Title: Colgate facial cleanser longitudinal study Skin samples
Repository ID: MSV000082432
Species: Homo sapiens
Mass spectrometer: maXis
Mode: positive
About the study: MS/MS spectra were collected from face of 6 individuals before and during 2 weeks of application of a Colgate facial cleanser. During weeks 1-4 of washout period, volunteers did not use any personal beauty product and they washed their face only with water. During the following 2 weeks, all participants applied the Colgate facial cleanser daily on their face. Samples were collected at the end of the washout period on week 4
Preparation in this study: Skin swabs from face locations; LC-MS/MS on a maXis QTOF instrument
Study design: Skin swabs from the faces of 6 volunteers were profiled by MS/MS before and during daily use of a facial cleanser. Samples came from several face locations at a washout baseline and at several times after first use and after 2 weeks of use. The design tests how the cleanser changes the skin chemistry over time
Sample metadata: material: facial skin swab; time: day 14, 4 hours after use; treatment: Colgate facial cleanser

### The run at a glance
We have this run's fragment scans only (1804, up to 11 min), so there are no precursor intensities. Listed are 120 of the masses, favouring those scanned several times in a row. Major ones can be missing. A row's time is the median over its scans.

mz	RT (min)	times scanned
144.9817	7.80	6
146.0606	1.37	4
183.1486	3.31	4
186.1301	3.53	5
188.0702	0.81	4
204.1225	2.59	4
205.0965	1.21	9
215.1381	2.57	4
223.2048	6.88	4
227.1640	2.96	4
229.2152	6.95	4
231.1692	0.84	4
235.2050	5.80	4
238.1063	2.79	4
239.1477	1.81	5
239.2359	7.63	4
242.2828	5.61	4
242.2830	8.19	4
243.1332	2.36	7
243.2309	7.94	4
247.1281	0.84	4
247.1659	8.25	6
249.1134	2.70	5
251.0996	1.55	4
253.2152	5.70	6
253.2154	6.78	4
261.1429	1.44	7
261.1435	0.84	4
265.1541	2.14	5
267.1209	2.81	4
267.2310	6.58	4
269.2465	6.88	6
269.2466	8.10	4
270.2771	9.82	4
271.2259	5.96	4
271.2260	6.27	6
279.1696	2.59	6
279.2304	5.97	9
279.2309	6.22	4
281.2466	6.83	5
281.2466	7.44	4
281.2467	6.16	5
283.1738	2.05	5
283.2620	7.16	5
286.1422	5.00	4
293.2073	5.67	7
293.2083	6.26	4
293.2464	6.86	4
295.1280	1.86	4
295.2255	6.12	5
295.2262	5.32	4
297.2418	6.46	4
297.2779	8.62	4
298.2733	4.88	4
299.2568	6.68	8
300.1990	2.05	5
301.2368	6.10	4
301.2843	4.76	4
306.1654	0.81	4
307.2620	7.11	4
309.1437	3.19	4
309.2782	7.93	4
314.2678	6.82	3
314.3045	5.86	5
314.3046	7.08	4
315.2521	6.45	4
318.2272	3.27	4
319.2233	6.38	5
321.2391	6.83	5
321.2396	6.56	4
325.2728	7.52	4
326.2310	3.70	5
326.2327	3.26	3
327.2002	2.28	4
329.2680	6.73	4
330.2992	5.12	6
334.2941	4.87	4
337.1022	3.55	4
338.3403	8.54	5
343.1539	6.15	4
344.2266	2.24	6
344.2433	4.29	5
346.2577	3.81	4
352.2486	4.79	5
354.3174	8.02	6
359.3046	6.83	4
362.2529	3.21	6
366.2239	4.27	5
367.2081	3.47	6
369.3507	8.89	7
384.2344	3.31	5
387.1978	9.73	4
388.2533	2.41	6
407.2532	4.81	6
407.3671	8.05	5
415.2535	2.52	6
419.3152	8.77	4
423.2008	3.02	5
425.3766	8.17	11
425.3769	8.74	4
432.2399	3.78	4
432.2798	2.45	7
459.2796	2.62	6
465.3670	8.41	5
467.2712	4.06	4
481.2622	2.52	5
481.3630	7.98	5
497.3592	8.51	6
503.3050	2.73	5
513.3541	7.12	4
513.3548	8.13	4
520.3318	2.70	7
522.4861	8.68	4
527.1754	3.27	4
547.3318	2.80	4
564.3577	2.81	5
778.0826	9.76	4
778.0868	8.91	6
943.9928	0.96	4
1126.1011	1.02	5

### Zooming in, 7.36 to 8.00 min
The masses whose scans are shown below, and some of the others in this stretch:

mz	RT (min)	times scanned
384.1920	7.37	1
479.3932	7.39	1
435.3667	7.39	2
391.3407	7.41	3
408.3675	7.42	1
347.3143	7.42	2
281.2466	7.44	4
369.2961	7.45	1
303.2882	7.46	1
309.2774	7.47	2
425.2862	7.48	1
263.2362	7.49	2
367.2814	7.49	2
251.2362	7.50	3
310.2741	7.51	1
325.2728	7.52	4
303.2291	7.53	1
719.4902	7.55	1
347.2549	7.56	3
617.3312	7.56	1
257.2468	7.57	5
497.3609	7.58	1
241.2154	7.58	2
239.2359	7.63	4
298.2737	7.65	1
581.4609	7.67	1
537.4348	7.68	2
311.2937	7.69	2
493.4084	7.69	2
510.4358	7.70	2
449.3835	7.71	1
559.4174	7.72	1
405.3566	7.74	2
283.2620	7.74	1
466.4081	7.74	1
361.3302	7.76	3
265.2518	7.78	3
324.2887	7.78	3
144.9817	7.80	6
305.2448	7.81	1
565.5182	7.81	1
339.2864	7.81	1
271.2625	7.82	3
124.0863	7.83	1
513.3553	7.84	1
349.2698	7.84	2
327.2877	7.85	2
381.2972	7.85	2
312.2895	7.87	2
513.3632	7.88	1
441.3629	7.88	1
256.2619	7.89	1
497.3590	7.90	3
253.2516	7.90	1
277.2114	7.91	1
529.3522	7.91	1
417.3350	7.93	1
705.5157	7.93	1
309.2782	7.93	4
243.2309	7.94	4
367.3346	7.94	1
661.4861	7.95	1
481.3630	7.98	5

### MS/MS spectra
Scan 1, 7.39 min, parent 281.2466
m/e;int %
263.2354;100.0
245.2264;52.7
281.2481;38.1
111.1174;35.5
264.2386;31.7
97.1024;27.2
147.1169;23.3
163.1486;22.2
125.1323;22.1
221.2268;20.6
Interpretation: Losses from the precursor: H2O to 263.2354, 2 H2O to 245.2264, C2H4O2 to 221.2268. Assigned product ions: 263.2354 C18H31O+, 245.2264 C18H29+, 147.1169 C11H15+, 111.1174 C8H15+. C18H33O2+; most likely C18H32O2 as [M+H]+. No structure assigned.

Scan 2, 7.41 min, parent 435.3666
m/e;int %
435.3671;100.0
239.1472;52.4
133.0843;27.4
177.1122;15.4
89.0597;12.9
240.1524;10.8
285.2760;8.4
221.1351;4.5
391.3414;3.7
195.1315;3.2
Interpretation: Peaks explained: 391.3414 C22H47O5+, 285.2760 C18H37O2+, 239.1472 C10H23O6+. C24H51O6+; most likely C24H50O6 as [M+H]+. No structure assigned. Class: Organooxygen compounds.
Structure candidates for C24H50O6 [M+H]+, most likely first: CCCCCCCCCCCCCCOCCOCCOCCOCCOCCO: 47%; none of these: 53%

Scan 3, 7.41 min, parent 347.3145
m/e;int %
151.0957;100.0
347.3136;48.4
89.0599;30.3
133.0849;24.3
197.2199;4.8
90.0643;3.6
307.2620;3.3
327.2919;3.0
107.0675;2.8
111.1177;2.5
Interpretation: Tentatively 2-[2-(2-tetradecoxyethoxy)ethoxy]ethanol, CCCCCCCCCCCCCCOCCOCCOCCO or a related isomer (C20H42O4, [M+H]+). Class: Organooxygen compounds.
Structure candidates for C20H42O4 [M+H]+, most likely first: 2-[2-(2-tetradecoxyethoxy)ethoxy]ethanol, CCCCCCCCCCCCCCOCCOCCOCCO: 41%; none of these: 59%

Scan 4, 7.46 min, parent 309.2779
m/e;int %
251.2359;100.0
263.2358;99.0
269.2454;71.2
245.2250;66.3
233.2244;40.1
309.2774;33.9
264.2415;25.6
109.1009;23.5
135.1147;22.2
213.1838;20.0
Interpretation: Losses from the precursor: C2H6O to 263.2358. Assigned product ions: 269.2454 C17H33O2+, 263.2358 C18H31O+, 251.2359 C17H31O+, 245.2250 C18H29+, 233.2244 C17H29+, 109.1009 C8H13+. C20H37O2+; most likely C20H36O2 as [M+H]+. No structure assigned.

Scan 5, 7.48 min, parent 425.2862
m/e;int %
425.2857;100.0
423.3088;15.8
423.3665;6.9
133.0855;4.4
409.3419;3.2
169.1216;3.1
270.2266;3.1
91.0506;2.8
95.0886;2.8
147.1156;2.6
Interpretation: No formula scored well. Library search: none.

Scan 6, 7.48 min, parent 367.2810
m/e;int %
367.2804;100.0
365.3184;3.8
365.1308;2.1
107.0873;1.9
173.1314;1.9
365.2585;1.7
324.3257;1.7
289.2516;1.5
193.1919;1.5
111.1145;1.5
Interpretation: The ion is C20H40NaO4+. Another ion of the same compound would help confirm this.

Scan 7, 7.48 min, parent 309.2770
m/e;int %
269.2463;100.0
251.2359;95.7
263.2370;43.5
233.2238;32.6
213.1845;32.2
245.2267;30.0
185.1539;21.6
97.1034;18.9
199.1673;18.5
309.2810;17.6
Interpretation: C20H37O2+; most likely C20H36O2 as [M+H]+. No structure assigned.

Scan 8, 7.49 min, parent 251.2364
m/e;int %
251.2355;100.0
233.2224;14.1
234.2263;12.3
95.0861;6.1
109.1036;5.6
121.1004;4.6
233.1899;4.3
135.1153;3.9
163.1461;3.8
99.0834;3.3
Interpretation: Fragments: 135.1153 C10H15+, 121.1004 C9H13+, 95.0861 C7H11+. The ion is C17H31O+.

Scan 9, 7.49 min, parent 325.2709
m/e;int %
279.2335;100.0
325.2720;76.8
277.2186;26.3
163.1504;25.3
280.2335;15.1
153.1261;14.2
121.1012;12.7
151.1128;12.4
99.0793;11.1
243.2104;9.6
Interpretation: The ion is C20H37O3+. This scan alone may not settle the call.

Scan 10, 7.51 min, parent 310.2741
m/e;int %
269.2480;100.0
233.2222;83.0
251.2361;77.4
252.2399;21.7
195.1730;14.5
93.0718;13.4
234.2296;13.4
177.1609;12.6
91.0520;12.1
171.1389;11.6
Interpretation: Assigned ions: 269.2480 C17H33O2+, 251.2361 C17H31O+, 195.1730 C13H23O+. Best ion formula, uncertain: C19H36NO2+.

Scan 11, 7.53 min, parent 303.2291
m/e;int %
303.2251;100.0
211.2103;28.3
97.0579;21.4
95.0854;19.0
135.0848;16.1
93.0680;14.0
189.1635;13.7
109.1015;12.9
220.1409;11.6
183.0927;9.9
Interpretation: By mass alone: 109.1015 C8H13+, 95.0854 C7H11+. No formula scored well. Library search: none.

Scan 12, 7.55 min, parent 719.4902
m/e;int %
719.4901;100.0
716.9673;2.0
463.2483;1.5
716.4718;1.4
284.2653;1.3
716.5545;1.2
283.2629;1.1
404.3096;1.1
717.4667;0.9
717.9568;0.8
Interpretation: The ion is C36H72NaO12+. Another ion of the same compound would help confirm this.

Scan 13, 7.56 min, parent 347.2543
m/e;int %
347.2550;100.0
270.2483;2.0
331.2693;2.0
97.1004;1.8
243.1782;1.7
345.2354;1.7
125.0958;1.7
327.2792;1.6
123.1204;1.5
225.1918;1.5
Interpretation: Best ion formula, uncertain: C20H36NaO3+. Another ion of the same compound would help confirm this.

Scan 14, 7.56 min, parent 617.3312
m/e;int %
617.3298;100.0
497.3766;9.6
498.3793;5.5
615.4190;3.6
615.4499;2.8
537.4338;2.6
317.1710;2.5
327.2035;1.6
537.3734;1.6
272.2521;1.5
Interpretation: Losses from the precursor: SO3 to 537.3734. No formula scored well. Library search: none.

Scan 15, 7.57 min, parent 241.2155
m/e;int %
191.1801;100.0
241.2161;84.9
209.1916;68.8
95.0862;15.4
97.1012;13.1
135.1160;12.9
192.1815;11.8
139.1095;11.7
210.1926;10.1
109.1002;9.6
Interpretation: C15H29O2+; most likely C15H28O2 as [M+H]+. No structure assigned. This scan alone may not settle the call.

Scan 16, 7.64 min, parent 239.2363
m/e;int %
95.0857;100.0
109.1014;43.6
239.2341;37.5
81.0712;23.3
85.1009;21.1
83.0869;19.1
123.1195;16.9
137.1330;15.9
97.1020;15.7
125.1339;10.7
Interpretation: C16H31O+; most likely C16H32O2 as [M+H-H2O]+. No structure assigned. This scan alone may not settle the call.
Structure candidates for C16H32O2 [M+H-H2O]+, most likely first: Palmitic acid, CCCCCCCCCCCCCCCC(=O)O: 42%; 2,3-dimethyltetradecanoic acid, CCCCCCCCCCCC(C)C(C)C(=O)O: 3%; none of these: 55%

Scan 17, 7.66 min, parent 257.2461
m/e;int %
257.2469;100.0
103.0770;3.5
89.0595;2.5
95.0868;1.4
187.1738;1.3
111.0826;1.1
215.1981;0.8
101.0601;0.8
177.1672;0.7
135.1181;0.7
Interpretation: Losses from the precursor: C3H6 to 215.1981. C16H33O2+; most likely C16H32O2 as [M+H]+. No structure assigned.

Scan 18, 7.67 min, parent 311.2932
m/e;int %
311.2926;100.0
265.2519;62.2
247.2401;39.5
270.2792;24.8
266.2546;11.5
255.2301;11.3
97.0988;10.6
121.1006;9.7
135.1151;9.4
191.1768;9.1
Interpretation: Losses from the precursor: C2H6O to 265.2519, C4H8 to 255.2301. Fragments: 265.2519 C18H33O+, 255.2301 C16H31O2+, 247.2401 C18H31+, 135.1151 C10H15+, 121.1006 C9H13+. C20H39O2+; most likely C20H38O2 as [M+H]+. No structure assigned. Class: Fatty Acyls.

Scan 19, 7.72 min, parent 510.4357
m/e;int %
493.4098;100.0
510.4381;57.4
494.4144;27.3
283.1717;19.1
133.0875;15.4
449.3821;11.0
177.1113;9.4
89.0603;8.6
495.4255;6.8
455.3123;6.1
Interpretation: Losses from the precursor: NH3 to 493.4098. Assigned product ions: 493.4098 C27H57O7+, 449.3821 C25H53O6+. Tentatively CCCCCCCCCCCCCCCOCCOCCOCCOCCOCCOCCO or a related isomer (C27H56O7, [M+NH4]+).

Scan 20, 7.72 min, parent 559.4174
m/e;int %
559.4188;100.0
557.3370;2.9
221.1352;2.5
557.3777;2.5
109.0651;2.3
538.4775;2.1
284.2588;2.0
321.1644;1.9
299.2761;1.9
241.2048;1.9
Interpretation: The ion is C29H60NaO8+. Another ion of the same compound would help confirm this.

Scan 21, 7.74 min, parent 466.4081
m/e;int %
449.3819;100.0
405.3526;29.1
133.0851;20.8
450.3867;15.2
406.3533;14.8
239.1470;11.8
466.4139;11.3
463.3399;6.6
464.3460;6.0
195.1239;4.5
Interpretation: Losses from the precursor: NH3 to 449.3819. Best ion formula, uncertain: C25H56NO6+. Another ion of the same compound would help confirm this.

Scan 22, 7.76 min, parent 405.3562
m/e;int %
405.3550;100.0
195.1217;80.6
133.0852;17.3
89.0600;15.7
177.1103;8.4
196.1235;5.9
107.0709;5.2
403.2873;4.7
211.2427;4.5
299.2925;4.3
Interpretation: Assigned product ions: 299.2925 C19H39O2+, 211.2427 C15H31+, 195.1217 C8H19O5+, 107.0709 C4H11O3+. Tentatively 2-[2-[2-(2-pentadecoxyethoxy)ethoxy]ethoxy]ethanol, CCCCCCCCCCCCCCCOCCOCCOCCOCCO or a related isomer (C23H48O5, [M+H]+). Class: Organooxygen compounds.

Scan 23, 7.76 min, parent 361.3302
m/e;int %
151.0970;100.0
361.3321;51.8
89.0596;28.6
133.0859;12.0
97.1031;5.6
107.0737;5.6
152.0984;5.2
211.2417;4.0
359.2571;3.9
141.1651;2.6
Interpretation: Tentatively 2-[2-(2-pentadecoxyethoxy)ethoxy]ethanol, CCCCCCCCCCCCCCCOCCOCCOCCO or a related isomer (C21H44O4, [M+H]+).

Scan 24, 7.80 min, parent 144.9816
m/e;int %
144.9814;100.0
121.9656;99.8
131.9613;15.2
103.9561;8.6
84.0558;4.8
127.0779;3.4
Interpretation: Likely inorganic or metal-containing ion.

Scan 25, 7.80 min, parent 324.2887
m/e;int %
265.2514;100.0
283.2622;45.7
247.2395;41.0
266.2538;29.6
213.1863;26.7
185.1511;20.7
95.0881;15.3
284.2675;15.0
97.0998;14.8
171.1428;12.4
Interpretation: Assigned product ions: 283.2622 C18H35O2+, 265.2514 C18H33O+, 247.2395 C18H31+, 97.0998 C7H13+. Best ion formula, uncertain: C20H38NO2+.

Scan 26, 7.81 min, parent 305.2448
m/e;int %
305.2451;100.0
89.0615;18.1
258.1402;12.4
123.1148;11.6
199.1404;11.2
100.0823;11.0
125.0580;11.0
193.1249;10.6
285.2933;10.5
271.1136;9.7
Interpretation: Best ion formula, uncertain: C20H33O2+. This scan alone may not settle the call.

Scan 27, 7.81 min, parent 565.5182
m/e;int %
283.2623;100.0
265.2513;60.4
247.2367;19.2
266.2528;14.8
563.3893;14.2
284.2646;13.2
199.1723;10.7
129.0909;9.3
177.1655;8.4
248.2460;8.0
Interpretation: The ion is C36H69O4+. This scan alone may not settle the call.

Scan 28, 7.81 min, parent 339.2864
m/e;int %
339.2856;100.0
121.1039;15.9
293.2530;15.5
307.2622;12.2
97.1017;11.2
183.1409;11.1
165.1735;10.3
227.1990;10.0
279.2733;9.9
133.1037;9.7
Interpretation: Best ion formula, uncertain: C21H39O3+. This scan alone may not settle the call.

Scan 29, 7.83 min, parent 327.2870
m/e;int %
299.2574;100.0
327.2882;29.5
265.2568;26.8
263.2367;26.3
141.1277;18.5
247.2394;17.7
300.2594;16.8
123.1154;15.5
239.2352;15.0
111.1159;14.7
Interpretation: Losses from the precursor: C2H4 to 299.2574. C20H39O3+; most likely C20H38O3 as [M+H]+. No structure assigned. This scan alone may not settle the call.

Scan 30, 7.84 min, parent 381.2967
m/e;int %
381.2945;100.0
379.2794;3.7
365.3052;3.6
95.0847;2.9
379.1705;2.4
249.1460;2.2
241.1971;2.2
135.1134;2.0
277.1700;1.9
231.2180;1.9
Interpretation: The ion is C21H42NaO4+. Another ion of the same compound would help confirm this.

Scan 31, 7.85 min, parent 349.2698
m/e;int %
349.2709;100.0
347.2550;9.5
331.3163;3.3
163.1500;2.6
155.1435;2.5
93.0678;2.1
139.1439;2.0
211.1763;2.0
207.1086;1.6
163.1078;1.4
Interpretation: Elutes with scan 29, and the two masses fit one molecule, C20H38O3, as [M+H]+ there and [M+Na]+ here. From this scan alone: Best ion formula, uncertain: C22H37O3+. This scan alone may not settle the call.

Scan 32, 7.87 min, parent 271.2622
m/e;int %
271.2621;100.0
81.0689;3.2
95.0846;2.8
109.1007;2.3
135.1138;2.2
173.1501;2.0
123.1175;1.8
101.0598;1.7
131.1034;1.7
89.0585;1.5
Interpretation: Fragment formulas: 123.1175 C9H15+, 109.1007 C8H13+, 95.0846 C7H11+, 81.0689 C6H9+. The ion is C17H35O2+.

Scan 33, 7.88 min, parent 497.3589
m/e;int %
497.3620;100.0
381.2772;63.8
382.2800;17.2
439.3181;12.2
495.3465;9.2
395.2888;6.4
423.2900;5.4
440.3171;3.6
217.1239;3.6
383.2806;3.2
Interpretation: Fragment formulas: 395.2888 C25H40NaO2+, 381.2772 C24H38NaO2+. Best ion formula, uncertain: C30H50NaO4+.

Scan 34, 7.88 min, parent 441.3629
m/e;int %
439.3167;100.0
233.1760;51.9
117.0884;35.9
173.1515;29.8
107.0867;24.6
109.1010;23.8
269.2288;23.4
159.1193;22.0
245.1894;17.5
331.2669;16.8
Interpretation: By mass alone: 109.1010 C8H13+. No formula scored well. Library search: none.

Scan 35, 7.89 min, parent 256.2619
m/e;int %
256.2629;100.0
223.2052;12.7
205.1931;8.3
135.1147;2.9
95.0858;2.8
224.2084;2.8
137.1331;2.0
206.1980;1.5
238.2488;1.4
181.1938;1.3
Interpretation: Best ion formula, uncertain: C16H34NO+. This scan alone may not settle the call.

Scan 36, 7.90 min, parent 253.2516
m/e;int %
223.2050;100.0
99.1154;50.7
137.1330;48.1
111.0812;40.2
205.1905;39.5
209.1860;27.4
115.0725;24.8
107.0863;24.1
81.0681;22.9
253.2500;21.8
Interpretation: Assigned ions: 223.2050 C15H27O+, 137.1330 C10H17+, 111.0812 C7H11O+, 99.1154 C7H15+. Best ion formula, uncertain: C17H33O+.
Structure candidates for C17H32O [M+H]+, most likely first: heptadec-10-en-2-one, CCCCCCC=CCCCCCCCC(C)=O: 14%; 1-ethoxy-4-(4-propylcyclohexyl)cyclohexane, CCCC1CCC(C2CCC(OCC)CC2)CC1: 9%; 9-Cycloheptadecen-1-ol, OC1CCCCCCCC=CCCCCCCC1: 7%; none of these: 70%

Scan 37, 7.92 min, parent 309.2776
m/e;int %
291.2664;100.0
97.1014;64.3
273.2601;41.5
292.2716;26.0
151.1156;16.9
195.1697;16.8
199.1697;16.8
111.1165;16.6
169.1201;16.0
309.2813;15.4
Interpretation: The ion is C20H37O2+.

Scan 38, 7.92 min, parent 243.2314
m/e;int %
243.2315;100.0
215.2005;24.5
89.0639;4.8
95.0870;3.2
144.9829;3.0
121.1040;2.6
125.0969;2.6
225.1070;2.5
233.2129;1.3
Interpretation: Losses from the precursor: C2H4 to 215.2005. Assigned product ions: 215.2005 C13H27O2+, 125.0969 C8H13O+. A weak lead: FA 13:0 ethyl ester, C15H30O2, [M+H]+.

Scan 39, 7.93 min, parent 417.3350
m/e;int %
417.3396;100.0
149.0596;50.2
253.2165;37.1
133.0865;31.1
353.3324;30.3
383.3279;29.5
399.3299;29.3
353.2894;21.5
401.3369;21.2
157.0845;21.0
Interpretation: Candidate ion formulas, none certain: C27H45O3+ 0.32. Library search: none.

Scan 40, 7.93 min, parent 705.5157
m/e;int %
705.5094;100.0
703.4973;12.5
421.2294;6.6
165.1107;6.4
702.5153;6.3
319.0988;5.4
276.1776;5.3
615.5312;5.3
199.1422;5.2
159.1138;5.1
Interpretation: Best ion formula, uncertain: C36H74NaO11+. Another ion of the same compound would help confirm this.

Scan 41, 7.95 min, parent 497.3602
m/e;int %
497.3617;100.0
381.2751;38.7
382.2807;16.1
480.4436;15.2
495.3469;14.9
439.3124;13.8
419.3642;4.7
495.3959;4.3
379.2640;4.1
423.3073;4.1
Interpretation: C30H50NaO4+; most likely C30H50O4 as [M+Na]+. No structure assigned. This scan alone may not settle the call.

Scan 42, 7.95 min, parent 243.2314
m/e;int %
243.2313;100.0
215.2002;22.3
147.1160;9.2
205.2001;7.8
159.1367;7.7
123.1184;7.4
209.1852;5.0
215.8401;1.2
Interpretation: Losses from the precursor: C2H4 to 215.2002. Assigned ions: 215.2002 C13H27O2+, 159.1367 C9H19O2+. Best ion formula, uncertain: C15H31O2+.
Structure candidates for C15H30O2 [M+H]+, most likely first: Ethyl tridecanoate, CCCCCCCCCCCCC(=O)OCC: 27%; 3-methylpentyl nonanoate, CCCCCCCCC(=O)OCCC(C)CC: 12%; Hexyl nonanoate, CCCCCCCCC(=O)OCCCCCC: 8%; Hexyl isononanoate, CCCCCCOC(=O)CCCCCC(C)C: 6%; none of these: 47%

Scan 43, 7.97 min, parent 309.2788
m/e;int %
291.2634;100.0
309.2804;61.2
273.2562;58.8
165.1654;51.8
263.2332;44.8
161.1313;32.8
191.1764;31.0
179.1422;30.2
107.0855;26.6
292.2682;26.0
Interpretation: Losses from the precursor: 2 H2O to 273.2562. The ion is C20H37O2+. Much of the strong signal is not assigned to this ion.

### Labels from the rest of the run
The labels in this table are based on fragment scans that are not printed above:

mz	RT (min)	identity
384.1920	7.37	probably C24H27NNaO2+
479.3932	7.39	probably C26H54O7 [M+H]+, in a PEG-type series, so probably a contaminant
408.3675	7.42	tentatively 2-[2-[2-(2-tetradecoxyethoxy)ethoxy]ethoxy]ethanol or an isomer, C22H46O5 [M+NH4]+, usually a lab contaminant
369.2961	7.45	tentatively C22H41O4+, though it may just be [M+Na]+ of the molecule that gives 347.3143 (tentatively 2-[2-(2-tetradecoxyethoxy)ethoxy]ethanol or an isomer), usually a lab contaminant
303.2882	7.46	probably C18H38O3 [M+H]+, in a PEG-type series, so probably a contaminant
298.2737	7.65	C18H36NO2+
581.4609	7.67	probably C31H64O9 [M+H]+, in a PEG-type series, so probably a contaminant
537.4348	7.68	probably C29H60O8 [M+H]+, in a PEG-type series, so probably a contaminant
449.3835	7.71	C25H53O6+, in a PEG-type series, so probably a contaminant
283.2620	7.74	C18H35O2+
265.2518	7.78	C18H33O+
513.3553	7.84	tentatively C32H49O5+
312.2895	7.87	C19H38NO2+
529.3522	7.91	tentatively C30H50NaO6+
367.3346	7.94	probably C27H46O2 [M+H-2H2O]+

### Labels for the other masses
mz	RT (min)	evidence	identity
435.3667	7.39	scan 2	probably C24H50O6 [M+H]+, in a PEG-type series, so probably a contaminant
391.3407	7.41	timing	probably [M+H]+ of the molecule that gives 408.3675 (C22H46O5), usually a lab contaminant
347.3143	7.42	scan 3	tentatively 2-[2-(2-tetradecoxyethoxy)ethoxy]ethanol or an isomer, C20H42O4 [M+H]+, usually a lab contaminant
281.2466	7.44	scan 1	probably C18H32O2 [M+H]+
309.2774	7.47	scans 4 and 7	probably C20H36O2 [M+H]+
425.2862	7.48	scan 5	no label
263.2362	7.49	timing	probably [M+H-H2O]+ of the molecule that gives 281.2466 (C18H32O2)
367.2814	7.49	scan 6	probably C20H40NaO4+
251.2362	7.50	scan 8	probably C17H31O+
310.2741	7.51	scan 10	tentatively C19H36NO2+
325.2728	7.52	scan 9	probably C20H37O3+
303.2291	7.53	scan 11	no label
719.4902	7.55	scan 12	probably C36H72NaO12+
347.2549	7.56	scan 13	tentatively C20H36NaO3+
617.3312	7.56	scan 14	no label
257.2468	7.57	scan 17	probably C16H32O2 [M+H]+
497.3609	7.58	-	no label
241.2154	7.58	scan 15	probably C15H28O2 [M+H]+
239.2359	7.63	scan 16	probably C16H32O2 [M+H-H2O]+
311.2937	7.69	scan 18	probably C20H38O2 [M+H]+
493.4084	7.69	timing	probably [M+H]+ of the molecule that gives 510.4358 (tentatively CCCCCCCCCCCCCCCOCCOCCOCCOCCOCCOCCO or an isomer), usually a lab contaminant
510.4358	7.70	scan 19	tentatively CCCCCCCCCCCCCCCOCCOCCOCCOCCOCCOCCO or an isomer, C27H56O7 [M+NH4]+, usually a lab contaminant
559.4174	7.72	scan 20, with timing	probably [M+Na]+ of the molecule that gives 537.4348 (C29H60O8), in a PEG-type series, so probably a contaminant
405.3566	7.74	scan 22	tentatively 2-[2-[2-(2-pentadecoxyethoxy)ethoxy]ethoxy]ethanol or an isomer, C23H48O5 [M+H]+, usually a lab contaminant
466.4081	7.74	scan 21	tentatively C25H56NO6+
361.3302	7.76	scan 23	tentatively 2-[2-(2-pentadecoxyethoxy)ethoxy]ethanol or an isomer, C21H44O4 [M+H]+, usually a lab contaminant
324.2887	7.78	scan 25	tentatively C20H38NO2+
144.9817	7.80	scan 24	probably an inorganic or metal-containing ion
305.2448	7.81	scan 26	tentatively C20H33O2+
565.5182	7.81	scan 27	probably C36H69O4+
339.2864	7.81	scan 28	tentatively C21H39O3+
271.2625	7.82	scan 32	probably C17H35O2+
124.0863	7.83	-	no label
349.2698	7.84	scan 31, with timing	tentatively C22H37O3+, though it may just be [M+Na]+ of the molecule that gives 327.2877 (C20H38O3)
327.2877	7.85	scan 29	probably C20H38O3 [M+H]+
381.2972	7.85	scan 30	probably C21H42NaO4+
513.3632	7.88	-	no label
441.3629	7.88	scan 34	no label
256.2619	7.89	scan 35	tentatively C16H34NO+
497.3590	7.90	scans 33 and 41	probably C30H50O4 [M+Na]+
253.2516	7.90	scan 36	tentatively C17H33O+
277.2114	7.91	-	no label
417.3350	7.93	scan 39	no label
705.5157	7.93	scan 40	tentatively C36H74NaO11+
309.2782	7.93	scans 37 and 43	C20H37O2+
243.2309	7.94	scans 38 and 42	tentatively FA 13:0 ethyl ester, C15H30O2 [M+H]+
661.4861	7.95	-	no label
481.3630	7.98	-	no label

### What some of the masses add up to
- At 7.42 min, 2 masses probably come from one molecule, tentatively 2-[2-[2-(2-tetradecoxyethoxy)ethoxy]ethoxy]ethanol or an isomer (C22H46O5), usually a lab contaminant: 408.3675 [M+NH4]+ and 391.3407 [M+H]+.
- At 7.44 min, 2 masses probably come from one molecule, C18H32O2: 281.2466 [M+H]+ and 263.2362 [M+H-H2O]+.
- At 7.68 min, 2 masses probably come from one molecule, C29H60O8, in a PEG-type series, so probably a contaminant: 537.4348 [M+H]+ and 559.4174 [M+Na]+.
- At 7.70 min, 2 masses probably come from one molecule, tentatively CCCCCCCCCCCCCCCOCCOCCOCCOCCOCCOCCO or an isomer (C27H56O7), usually a lab contaminant: 510.4358 [M+NH4]+ and 493.4084 [M+H]+.